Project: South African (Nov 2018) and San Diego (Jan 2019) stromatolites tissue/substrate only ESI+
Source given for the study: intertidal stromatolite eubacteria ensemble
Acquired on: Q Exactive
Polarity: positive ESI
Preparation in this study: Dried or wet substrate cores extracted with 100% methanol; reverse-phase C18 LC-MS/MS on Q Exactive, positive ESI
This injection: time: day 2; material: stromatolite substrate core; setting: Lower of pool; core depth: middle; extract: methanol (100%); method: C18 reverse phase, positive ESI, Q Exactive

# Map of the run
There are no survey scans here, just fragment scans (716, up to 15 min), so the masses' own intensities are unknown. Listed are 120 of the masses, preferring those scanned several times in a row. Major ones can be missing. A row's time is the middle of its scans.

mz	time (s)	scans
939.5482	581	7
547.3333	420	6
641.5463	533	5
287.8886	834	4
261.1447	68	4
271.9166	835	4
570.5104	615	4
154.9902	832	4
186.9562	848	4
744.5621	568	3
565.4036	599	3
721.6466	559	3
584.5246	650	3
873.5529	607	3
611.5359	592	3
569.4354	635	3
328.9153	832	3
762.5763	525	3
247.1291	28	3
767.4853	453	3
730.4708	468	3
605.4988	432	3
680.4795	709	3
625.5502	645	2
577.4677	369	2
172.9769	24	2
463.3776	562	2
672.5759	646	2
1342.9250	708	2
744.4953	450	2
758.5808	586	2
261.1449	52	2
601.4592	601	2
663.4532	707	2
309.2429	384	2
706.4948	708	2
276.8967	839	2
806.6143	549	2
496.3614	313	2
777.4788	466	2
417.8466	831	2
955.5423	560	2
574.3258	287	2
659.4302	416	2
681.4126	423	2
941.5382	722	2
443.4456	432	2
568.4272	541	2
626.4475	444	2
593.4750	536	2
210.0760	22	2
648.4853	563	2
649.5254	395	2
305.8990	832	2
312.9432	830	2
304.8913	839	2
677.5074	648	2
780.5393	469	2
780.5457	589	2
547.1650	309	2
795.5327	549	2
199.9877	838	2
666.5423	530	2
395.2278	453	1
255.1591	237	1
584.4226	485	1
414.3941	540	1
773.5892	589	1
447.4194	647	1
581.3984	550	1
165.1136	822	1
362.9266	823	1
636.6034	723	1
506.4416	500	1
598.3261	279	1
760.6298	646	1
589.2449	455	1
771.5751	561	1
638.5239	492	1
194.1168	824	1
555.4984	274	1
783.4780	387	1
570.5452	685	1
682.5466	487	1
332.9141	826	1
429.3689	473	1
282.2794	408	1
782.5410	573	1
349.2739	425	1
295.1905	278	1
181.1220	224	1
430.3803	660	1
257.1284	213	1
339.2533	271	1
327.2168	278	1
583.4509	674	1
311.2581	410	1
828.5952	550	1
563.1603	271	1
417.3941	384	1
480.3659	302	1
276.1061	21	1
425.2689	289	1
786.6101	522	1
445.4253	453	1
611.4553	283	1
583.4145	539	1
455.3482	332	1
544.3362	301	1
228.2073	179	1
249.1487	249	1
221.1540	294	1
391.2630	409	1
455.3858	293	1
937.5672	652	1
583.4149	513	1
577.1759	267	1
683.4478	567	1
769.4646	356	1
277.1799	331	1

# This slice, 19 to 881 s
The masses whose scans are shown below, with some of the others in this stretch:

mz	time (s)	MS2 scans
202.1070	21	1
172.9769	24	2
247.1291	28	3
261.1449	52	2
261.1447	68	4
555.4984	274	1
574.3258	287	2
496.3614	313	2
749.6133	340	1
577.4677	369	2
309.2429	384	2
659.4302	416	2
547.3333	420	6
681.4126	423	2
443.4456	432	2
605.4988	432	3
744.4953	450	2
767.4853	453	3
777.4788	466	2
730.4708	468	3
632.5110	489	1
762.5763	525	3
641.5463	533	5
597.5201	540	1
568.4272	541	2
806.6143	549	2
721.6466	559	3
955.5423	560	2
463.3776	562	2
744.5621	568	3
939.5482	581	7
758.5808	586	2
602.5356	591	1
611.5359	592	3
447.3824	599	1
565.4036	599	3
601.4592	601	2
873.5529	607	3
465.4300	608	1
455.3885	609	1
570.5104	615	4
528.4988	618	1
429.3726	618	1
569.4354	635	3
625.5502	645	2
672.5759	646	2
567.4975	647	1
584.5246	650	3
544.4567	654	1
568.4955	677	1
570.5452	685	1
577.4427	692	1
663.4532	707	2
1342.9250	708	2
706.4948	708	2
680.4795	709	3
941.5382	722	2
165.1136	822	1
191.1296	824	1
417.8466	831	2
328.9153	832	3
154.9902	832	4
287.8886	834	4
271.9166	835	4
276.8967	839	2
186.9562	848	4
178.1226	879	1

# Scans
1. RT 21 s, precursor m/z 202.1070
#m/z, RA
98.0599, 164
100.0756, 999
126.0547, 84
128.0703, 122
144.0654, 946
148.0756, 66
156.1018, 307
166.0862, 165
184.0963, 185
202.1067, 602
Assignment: Composition C9H16NO4+; not identified further.
Annotated peaks: m/z 98.0599 C5H8NO+ (C4H8O3 lost) | m/z 100.0756 C5H10NO+ (C4H6O3 lost) | m/z 126.0547 C6H8NO2+ (C3H8O2 lost) | m/z 128.0703 C6H10NO2+ (C3H6O2 lost) | m/z 144.0654 C6H10NO3+ (C3H6O lost) | m/z 148.0756 C9H10NO+ (3 H2O lost) | m/z 156.1018 C8H14NO2+ (CH2O2 lost) | m/z 166.0862 C9H12NO2+ (2 H2O lost) | m/z 184.0963 C9H14NO3+ (H2O lost) | m/z 202.1067 C9H16NO4+ (precursor)

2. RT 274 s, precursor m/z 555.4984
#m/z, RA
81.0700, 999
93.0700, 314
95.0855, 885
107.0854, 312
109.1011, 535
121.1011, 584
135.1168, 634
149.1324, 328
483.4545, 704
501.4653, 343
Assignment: Likely formula C34H66O5 ([M+H]+, ion C34H67O5+).
Annotated peaks: m/z 81.0700 C6H9+ | m/z 93.0700 C7H9+ | m/z 95.0855 C7H11+ | m/z 107.0854 C8H11+ | m/z 109.1011 C8H13+ | m/z 121.1011 C9H13+ | m/z 135.1168 C10H15+ | m/z 149.1324 C11H17+ | m/z 483.4545 C34H59O+ | m/z 501.4653 C34H61O2+ (3 H2O lost)

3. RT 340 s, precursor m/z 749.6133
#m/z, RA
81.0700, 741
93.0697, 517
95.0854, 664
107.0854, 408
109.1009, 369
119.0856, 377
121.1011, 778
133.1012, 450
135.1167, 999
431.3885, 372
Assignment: By mass alone: 135.1167 C10H15+, 133.1012 C10H13+, 121.1011 C9H13+, 119.0856 C9H11+, 109.1009 C8H13+, 107.0854 C8H11+, 95.0854 C7H11+, 93.0697 C7H9+, 81.0700 C6H9+. Tentative formulas, best first: C41H86N2O7P+ 0.08. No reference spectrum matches.

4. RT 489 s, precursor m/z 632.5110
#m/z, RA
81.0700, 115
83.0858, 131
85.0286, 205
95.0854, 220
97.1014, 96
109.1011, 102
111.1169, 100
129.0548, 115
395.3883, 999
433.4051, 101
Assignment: By mass alone: 111.1169 C8H15+, 109.1011 C8H13+, 97.1014 C7H13+, 95.0854 C7H11+, 85.0286 C4H5O2+, 83.0858 C6H11+, 81.0700 C6H9+. No formula scored well. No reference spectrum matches.

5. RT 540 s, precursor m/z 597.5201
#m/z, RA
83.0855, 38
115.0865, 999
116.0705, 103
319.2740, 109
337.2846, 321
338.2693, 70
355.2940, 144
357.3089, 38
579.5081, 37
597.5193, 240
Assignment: Likely formula C35H68N2O5 ([M+H]+, ion C35H69N2O5+). Class: Carboxylic acids and derivatives.
Structure candidates for C35H68N2O5 [M+H]+, most likely first: 7% CCCCCCCCCCCCC(CC(=O)NC(CCCN)C(=O)O)OC(=O)CCCCCCCCCCCC(C)C (in silico) | 5% CC(C)CCCCCCCCCCCC(=O)OC(CCCCCCCCCC(C)C)CC(=O)NC(CCCN)C(=O)O (in silico) | 88% none of these
Annotated peaks: m/z 115.0865 C5H11N2O+ | m/z 116.0705 C5H10NO2+ | m/z 319.2740 C20H35N2O+ | m/z 337.2846 C20H37N2O2+ | m/z 338.2693 C20H36NO3+ | m/z 355.2940 C20H39N2O3+ | m/z 597.5193 C35H69N2O5+ (precursor)

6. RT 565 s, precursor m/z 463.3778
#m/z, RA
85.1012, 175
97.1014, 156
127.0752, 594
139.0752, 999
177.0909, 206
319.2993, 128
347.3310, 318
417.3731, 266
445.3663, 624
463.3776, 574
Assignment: Composition C29H51O4+; not identified further.
Annotated peaks: m/z 85.1012 C6H13+ | m/z 97.1014 C7H13+ | m/z 127.0752 C7H11O2+ | m/z 139.0752 C8H11O2+ | m/z 177.0909 C11H13O2+ | m/z 319.2993 C22H39O+ (C7H12O3 lost) | m/z 347.3310 C24H43O+ (C5H8O3 lost) | m/z 417.3731 C28H49O2+ (CH2O2 lost) | m/z 445.3663 C29H49O3+ (H2O lost) | m/z 463.3776 C29H51O4+ (precursor)

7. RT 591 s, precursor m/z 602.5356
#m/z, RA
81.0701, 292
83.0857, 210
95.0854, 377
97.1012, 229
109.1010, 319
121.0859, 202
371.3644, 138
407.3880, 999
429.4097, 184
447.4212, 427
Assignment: By mass alone: 121.0859 C5H13O3+, 109.1010 C8H13+, 97.1012 C7H13+, 95.0854 C7H11+, 83.0857 C6H11+, 81.0701 C6H9+. No formula scored well. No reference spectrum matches.

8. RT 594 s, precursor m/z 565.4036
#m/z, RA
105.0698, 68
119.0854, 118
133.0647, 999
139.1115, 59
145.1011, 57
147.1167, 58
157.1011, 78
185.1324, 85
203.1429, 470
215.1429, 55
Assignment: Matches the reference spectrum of Canthaxanthin (Euglenanone). Formula C40H52O2, ion [M+H]+, structure C(=CC=C(C)C=CC=C(C)C=CC1=C(C)C(=O)CCC1(C)C)C=C(C)C=CC=C(C)C=CC1=C(C)C(=O)CCC1(C)C. A positional isomer or stereoisomer could give the same spectrum. Class: Prenol lipids.
Annotated peaks: m/z 105.0698 C8H9+ | m/z 119.0854 C9H11+ | m/z 133.0647 C9H9O+ | m/z 139.1115 C9H15O+ | m/z 145.1011 C11H13+ | m/z 147.1167 C11H15+ | m/z 157.1011 C12H13+ | m/z 185.1324 C14H17+ | m/z 203.1429 C14H19O+ | m/z 215.1429 C15H19O+

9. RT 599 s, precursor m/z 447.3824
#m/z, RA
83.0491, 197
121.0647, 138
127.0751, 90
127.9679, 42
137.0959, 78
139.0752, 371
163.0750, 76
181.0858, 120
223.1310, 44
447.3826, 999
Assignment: Likely formula C29H50O3 ([M+H]+, ion C29H51O3+).
Structure candidates for C29H50O3 [M+H]+, most likely first: 18% CC1=C(C)C(=O)C2(CCC(C)CCCC(C)CCCC(C)CCCC(C)C)OC2(C)C1=O | 12% CC1=C(C)C2=C(CCC(C)(CCCC(C)CCCC(C)CCCC(C)C)O2)C(C)(O)C1=O | 7% CC1=C(C)C(C)(O)C(=O)C2=C1OC(C)(CCCC(C)CCCC(C)CCCC(C)C)CC2 | 63% none of these
Annotated peaks: m/z 83.0491 C5H7O+ | m/z 121.0647 C8H9O+ | m/z 127.0751 C7H11O2+ | m/z 137.0959 C9H13O+ | m/z 139.0752 C8H11O2+ | m/z 163.0750 C10H11O2+ | m/z 181.0858 C10H13O3+ | m/z 447.3826 C29H51O3+ (precursor)

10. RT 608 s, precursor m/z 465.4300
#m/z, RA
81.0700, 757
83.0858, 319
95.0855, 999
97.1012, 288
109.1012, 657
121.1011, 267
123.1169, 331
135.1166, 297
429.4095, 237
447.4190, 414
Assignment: Composition C30H57O3+; not identified further. Class: Fatty Acyls.
Annotated peaks: m/z 81.0700 C6H9+ | m/z 83.0858 C6H11+ | m/z 95.0855 C7H11+ | m/z 97.1012 C7H13+ | m/z 109.1012 C8H13+ | m/z 121.1011 C9H13+ | m/z 123.1169 C9H15+ | m/z 135.1166 C10H15+ | m/z 429.4095 C30H53O+ (2 H2O lost) | m/z 447.4190 C30H55O2+ (H2O lost)

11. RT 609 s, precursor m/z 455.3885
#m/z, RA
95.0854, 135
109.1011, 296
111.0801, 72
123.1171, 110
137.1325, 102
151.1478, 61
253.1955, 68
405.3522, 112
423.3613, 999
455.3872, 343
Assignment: Likely formula C31H50O2 ([M+H]+, ion C31H51O2+).
Structure candidates for C31H50O2 [M+H]+, most likely first: 10% COC1CCC2(C)C3=CC(=O)C4(C)C5CCC(C(C)C)C5(C)CCC4(C)C3CCC2C1(C)C | 10% COC1CCC2(C)C3CCC4C(=CCC5C(C)(C)C(=O)CCC45C)CC3(C)CCC2C1(C)C | 80% none of these
Annotated peaks: m/z 95.0854 C7H11+ | m/z 109.1011 C8H13+ | m/z 111.0801 C7H11O+ | m/z 123.1171 C9H15+ | m/z 137.1325 C10H17+ | m/z 151.1478 C11H19+ | m/z 253.1955 C19H25+ | m/z 405.3522 C30H45+ | m/z 423.3613 C30H47O+ (CH4O lost) | m/z 455.3872 C31H51O2+ (precursor)

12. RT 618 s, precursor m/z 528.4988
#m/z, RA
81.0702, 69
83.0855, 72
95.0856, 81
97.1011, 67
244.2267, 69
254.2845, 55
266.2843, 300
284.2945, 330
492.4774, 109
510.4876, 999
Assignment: Likely formula C32H65NO4 ([M+H]+, ion C32H66NO4+). Class: Sphingolipids.
Annotated peaks: m/z 81.0702 C6H9+ | m/z 83.0855 C6H11+ | m/z 95.0856 C7H11+ | m/z 97.1011 C7H13+ | m/z 244.2267 C14H30NO2+ | m/z 254.2845 C17H36N+ | m/z 266.2843 C18H36N+ | m/z 284.2945 C18H38NO+ | m/z 492.4774 C32H62NO2+ (2 H2O lost) | m/z 510.4876 C32H64NO3+ (H2O lost)

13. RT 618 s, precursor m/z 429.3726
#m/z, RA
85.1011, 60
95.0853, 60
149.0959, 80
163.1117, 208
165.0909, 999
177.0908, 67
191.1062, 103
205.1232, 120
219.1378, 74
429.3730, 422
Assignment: Composition C29H49O2+; not identified further. Class: Prenol lipids.
Structure candidates, most likely first: 12% Cc1c(C)c2c(c(C)c1O)C=CC(C)(CCCC(C)CCCC(C)CCCC(C)C)O2 as [M+H]+ | 9% Tocopherylquinone, CC1=C(C)C(=O)C(CCC(C)(O)CCCC(C)CCCC(C)CCCC(C)C)=C(C)C1=O as [M+H-H2O]+ | 4% Cc1c(C)c2c(c(C)c1O)CCC(C)(CCCC(C)CCCC(C)CCCC(C)(C)O)O2 as [M+H-H2O]+ | 3% 13-hydroxy-alpha-tocopherol, Cc1c(C)c2c(c(C)c1O)CCC(C)(CCCC(C)CCCC(C)CCCC(C)CO)O2 as [M+H-H2O]+ | 72% none of these
Annotated peaks: m/z 85.1011 C6H13+ | m/z 95.0853 C7H11+ | m/z 149.0959 C10H13O+ | m/z 163.1117 C11H15O+ | m/z 165.0909 C10H13O2+ | m/z 177.0908 C11H13O2+ | m/z 191.1062 C12H15O2+ | m/z 205.1232 C13H17O2+ | m/z 219.1378 C14H19O2+ | m/z 429.3730 C29H49O2+ (precursor)

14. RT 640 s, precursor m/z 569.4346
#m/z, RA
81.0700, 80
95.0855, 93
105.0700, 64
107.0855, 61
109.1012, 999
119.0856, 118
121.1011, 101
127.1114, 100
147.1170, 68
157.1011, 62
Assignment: Likely formula C40H56O2 ([M+H]+, ion C40H57O2+). Class: Prenol lipids.
Annotated peaks: m/z 81.0700 C6H9+ | m/z 95.0855 C7H11+ | m/z 105.0700 C8H9+ | m/z 107.0855 C8H11+ | m/z 109.1012 C8H13+ | m/z 119.0856 C9H11+ | m/z 121.1011 C9H13+ | m/z 127.1114 C8H15O+ | m/z 147.1170 C11H15+ | m/z 157.1011 C12H13+

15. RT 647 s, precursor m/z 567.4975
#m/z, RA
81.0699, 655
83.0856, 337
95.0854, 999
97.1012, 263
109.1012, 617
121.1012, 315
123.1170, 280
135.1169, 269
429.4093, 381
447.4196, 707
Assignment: Likely formula C35H66O5 ([M+H]+, ion C35H67O5+). Class: Glycerolipids.
Annotated peaks: m/z 81.0699 C6H9+ | m/z 83.0856 C6H11+ | m/z 95.0854 C7H11+ | m/z 97.1012 C7H13+ | m/z 109.1012 C8H13+ | m/z 121.1012 C9H13+ | m/z 123.1170 C9H15+ | m/z 135.1169 C10H15+ | m/z 447.4196 C30H55O2+ (C5H12O3 lost)

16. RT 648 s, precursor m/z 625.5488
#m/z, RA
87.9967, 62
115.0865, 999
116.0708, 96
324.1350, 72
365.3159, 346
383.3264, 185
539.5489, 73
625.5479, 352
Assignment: Likely formula C37H72N2O5 ([M+H]+, ion C37H73N2O5+). Class: Carboxylic acids and derivatives.
Structure candidates for C37H72N2O5 [M+H]+, most likely first: 19% Ornithine-containing lipid, CC(C)CCCCCCCCCCCC(=O)OC(CCCCCCCCCCCC(C)C)CC(=O)NC(CCCN)C(=O)O | 5% CCCCCCCCCCCCCCC(CC(=O)NC(CCCN)C(=O)O)OC(=O)CCCCCCCCCCCC(C)C (in silico) | 76% none of these
Annotated peaks: m/z 115.0865 C5H11N2O+ | m/z 116.0708 C5H10NO2+ | m/z 365.3159 C22H41N2O2+ | m/z 383.3264 C22H43N2O3+ | m/z 539.5489 C34H71N2O2+ (C3H2O3 lost) | m/z 625.5479 C37H73N2O5+ (precursor)

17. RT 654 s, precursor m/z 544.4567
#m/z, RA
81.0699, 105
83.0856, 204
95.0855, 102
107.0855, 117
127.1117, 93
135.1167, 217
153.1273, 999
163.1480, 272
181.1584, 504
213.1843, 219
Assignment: Likely formula C31H58O6 ([M+NH4]+, ion C31H62NO6+). Class: Fatty Acyls.
Annotated peaks: m/z 81.0699 C6H9+ | m/z 83.0856 C6H11+ | m/z 95.0855 C7H11+ | m/z 107.0855 C8H11+ | m/z 127.1117 C8H15O+ | m/z 135.1167 C10H15+ | m/z 153.1273 C10H17O+ | m/z 163.1480 C12H19+ | m/z 181.1584 C12H21O+ | m/z 213.1843 C13H25O2+

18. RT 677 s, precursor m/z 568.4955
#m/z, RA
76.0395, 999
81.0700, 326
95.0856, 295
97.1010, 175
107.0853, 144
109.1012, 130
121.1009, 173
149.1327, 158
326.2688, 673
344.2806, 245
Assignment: Likely formula C34H65NO5 ([M+H]+, ion C34H66NO5+). Class: Carboxylic acids and derivatives.
Structure candidates for C34H65NO5 [M+H]+, most likely first: 48% CC(C)CCCCCCCCCCCC(=O)OC(CCCCCCCCCCCC(C)C)CC(=O)NCC(=O)O | 52% none of these
Annotated peaks: m/z 76.0395 C2H6NO2+ | m/z 81.0700 C6H9+ | m/z 95.0856 C7H11+ | m/z 97.1010 C7H13+ | m/z 107.0853 C8H11+ | m/z 109.1012 C8H13+ | m/z 121.1009 C9H13+ | m/z 149.1327 C11H17+ | m/z 326.2688 C19H36NO3+ | m/z 344.2806 C19H38NO4+

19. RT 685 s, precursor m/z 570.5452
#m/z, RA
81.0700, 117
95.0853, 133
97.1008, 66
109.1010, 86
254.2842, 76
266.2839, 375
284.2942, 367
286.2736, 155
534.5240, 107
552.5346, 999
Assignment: [M+H]+ of Cer 35:0;O3, C35H71NO4.
Annotated peaks: m/z 81.0700 C6H9+ | m/z 95.0853 C7H11+ | m/z 97.1008 C7H13+ | m/z 109.1010 C8H13+ | m/z 254.2842 C17H36N+ | m/z 266.2839 C18H36N+ | m/z 284.2942 C18H38NO+ | m/z 286.2736 C17H36NO2+ | m/z 534.5240 C35H68NO2+ (2 H2O lost) | m/z 552.5346 C35H70NO3+ (H2O lost)

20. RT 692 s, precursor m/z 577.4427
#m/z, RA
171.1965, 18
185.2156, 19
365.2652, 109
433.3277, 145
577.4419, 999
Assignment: Best ion formula, uncertain: C33H62NaO6+.
Annotated peaks: m/z 365.2652 C20H38NaO4+ | m/z 433.3277 C25H46NaO4+ (C8H16O2 lost) | m/z 577.4419 C33H62NaO6+ (precursor)

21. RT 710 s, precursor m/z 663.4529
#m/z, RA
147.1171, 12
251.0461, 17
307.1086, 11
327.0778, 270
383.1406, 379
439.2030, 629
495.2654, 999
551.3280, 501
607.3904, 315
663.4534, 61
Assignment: C42H63O4P, seen as [M+H]+. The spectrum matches Tris(2,4-di-tert-butylphenyl)phosphate, CC(C)(C)c1ccc(OP(=O)(Oc2ccc(C(C)(C)C)cc2C(C)(C)C)Oc2ccc(C(C)(C)C)cc2C(C)(C)C)c(C(C)(C)C)c1 (MSI level 2). Isomers are not excluded. Belongs to Organic phosphoric acids and derivatives.
Annotated peaks: m/z 383.1406 C22H24O4P+ | m/z 439.2030 C26H32O4P+ | m/z 495.2654 C30H40O4P+ (C12H24 lost) | m/z 551.3280 C34H48O4P+ (C8H16 lost) | m/z 607.3904 C38H56O4P+ (C4H8 lost) | m/z 663.4534 C42H64O4P+ (precursor)

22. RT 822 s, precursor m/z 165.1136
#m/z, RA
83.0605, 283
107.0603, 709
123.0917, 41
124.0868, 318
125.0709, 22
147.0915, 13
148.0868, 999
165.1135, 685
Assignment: Composition C8H13N4+; not identified further.
Annotated peaks: m/z 83.0605 C4H7N2+ (C4H6N2 lost) | m/z 107.0603 C6H7N2+ (C2H6N2 lost) | m/z 123.0917 C7H11N2+ (CH2N2 lost) | m/z 124.0868 C6H10N3+ (C2H3N lost) | m/z 148.0868 C8H10N3+ (NH3 lost) | m/z 165.1135 C8H13N4+ (precursor)

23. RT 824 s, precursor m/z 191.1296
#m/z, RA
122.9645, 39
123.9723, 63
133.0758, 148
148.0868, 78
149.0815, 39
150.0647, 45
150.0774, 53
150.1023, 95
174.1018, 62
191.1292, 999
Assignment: Composition C10H15N4+; not identified further.
Annotated peaks: m/z 133.0758 C8H9N2+ (C2H6N2 lost) | m/z 148.0868 C8H10N3+ (C2H5N lost) | m/z 149.0815 C7H9N4+ (C3H6 lost) | m/z 150.1023 C8H12N3+ (C2H3N lost) | m/z 174.1018 C10H12N3+ (NH3 lost) | m/z 191.1292 C10H15N4+ (precursor)

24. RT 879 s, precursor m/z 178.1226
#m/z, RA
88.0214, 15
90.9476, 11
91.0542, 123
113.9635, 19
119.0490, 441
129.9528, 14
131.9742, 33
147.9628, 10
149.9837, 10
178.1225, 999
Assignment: Composition C11H16NO+; not identified further.
Structure candidates for C11H16NO [M]+, most likely first: 12% [(E)-2-(4-hydroxyphenyl)ethenyl]-trimethylazanium, C[N+](C)(C)C=Cc1ccc(O)cc1 | 10% trimethyl(phenacyl)azanium, C[N+](C)(C)CC(=O)c1ccccc1 | 6% trimethyl-(4-methylbenzoyl)azanium, Cc1ccc(C(=O)[N+](C)(C)C)cc1 | 5% (2-formylphenyl)methyl-trimethylazanium, C[N+](C)(C)Cc1ccccc1C=O | 67% none of these
Annotated peaks: m/z 91.0542 C7H7+ (C4H9NO lost) | m/z 119.0490 C8H7O+ (C3H9N lost) | m/z 178.1225 C11H16NO+ (precursor)

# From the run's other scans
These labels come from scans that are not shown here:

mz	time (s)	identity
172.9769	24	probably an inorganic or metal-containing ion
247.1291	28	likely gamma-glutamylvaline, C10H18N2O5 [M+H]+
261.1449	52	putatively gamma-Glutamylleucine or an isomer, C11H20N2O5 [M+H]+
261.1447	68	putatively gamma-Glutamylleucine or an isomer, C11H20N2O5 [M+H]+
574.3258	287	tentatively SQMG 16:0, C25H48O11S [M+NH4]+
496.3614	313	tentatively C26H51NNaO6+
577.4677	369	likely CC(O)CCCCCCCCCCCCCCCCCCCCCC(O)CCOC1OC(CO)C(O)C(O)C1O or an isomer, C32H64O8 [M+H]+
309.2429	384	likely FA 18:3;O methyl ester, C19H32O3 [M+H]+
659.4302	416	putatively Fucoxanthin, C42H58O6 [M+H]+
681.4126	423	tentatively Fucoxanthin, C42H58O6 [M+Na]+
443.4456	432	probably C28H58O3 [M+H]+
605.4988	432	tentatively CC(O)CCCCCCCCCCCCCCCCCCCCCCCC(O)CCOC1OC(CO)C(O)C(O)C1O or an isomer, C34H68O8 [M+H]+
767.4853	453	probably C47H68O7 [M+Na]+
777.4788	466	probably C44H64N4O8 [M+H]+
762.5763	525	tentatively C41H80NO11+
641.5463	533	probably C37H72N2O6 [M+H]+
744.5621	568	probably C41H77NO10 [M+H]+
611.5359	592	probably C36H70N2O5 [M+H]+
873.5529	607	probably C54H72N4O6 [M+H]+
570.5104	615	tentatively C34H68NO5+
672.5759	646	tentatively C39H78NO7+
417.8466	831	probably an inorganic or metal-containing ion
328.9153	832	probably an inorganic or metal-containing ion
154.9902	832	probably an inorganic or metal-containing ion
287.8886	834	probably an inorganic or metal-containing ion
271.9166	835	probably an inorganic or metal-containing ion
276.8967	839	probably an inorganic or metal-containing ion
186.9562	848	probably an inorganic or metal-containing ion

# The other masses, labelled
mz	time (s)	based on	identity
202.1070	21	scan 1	C9H16NO4+
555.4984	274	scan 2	probably C34H66O5 [M+H]+
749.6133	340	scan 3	not assigned
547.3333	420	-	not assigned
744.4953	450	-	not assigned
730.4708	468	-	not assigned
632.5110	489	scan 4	not assigned
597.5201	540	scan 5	probably C35H68N2O5 [M+H]+
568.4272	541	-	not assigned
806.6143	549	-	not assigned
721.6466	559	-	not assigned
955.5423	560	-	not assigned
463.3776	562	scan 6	C29H51O4+
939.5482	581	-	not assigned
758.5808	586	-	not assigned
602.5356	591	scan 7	not assigned
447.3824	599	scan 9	probably C29H50O3 [M+H]+
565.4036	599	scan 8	putatively Canthaxanthin (Euglenanone), C40H52O2 [M+H]+
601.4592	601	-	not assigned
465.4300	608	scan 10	C30H57O3+
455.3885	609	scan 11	probably C31H50O2 [M+H]+
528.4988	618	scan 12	probably C32H65NO4 [M+H]+
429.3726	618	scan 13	C29H49O2+
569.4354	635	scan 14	probably C40H56O2 [M+H]+
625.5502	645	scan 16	probably C37H72N2O5 [M+H]+
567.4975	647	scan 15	probably C35H66O5 [M+H]+
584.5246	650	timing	probably [M+NH4]+ of the molecule that gives 567.4975 (C35H66O5)
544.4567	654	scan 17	probably C31H58O6 [M+NH4]+
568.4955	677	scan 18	probably C34H65NO5 [M+H]+
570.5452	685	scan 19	Cer 35:0;O3, C35H71NO4 [M+H]+
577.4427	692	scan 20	tentatively C33H62NaO6+
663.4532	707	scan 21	putatively Tris(2,4-di-tert-butylphenyl)phosphate, C42H63O4P [M+H]+, usually a lab contaminant
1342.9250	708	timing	probably [2M+NH4]+ of the molecule that gives 663.4532 (putatively Tris(2,4-di-tert-butylphenyl)phosphate), usually a lab contaminant
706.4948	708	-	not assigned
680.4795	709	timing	probably [M+NH4]+ of the molecule that gives 663.4532 (putatively Tris(2,4-di-tert-butylphenyl)phosphate), usually a lab contaminant
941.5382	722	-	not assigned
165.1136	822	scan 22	C8H13N4+
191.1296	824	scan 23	C10H15N4+
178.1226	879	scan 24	C11H16NO+

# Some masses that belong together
- At 647 s, 2 masses probably come from one molecule, C35H66O5: 567.4975 [M+H]+ and 584.5246 [M+NH4]+.
- At 707 s, 3 masses probably come from one molecule, putatively Tris(2,4-di-tert-butylphenyl)phosphate (C42H63O4P), usually a lab contaminant: 663.4532 [M+H]+, 680.4795 [M+NH4]+ and 1342.9250 [2M+NH4]+.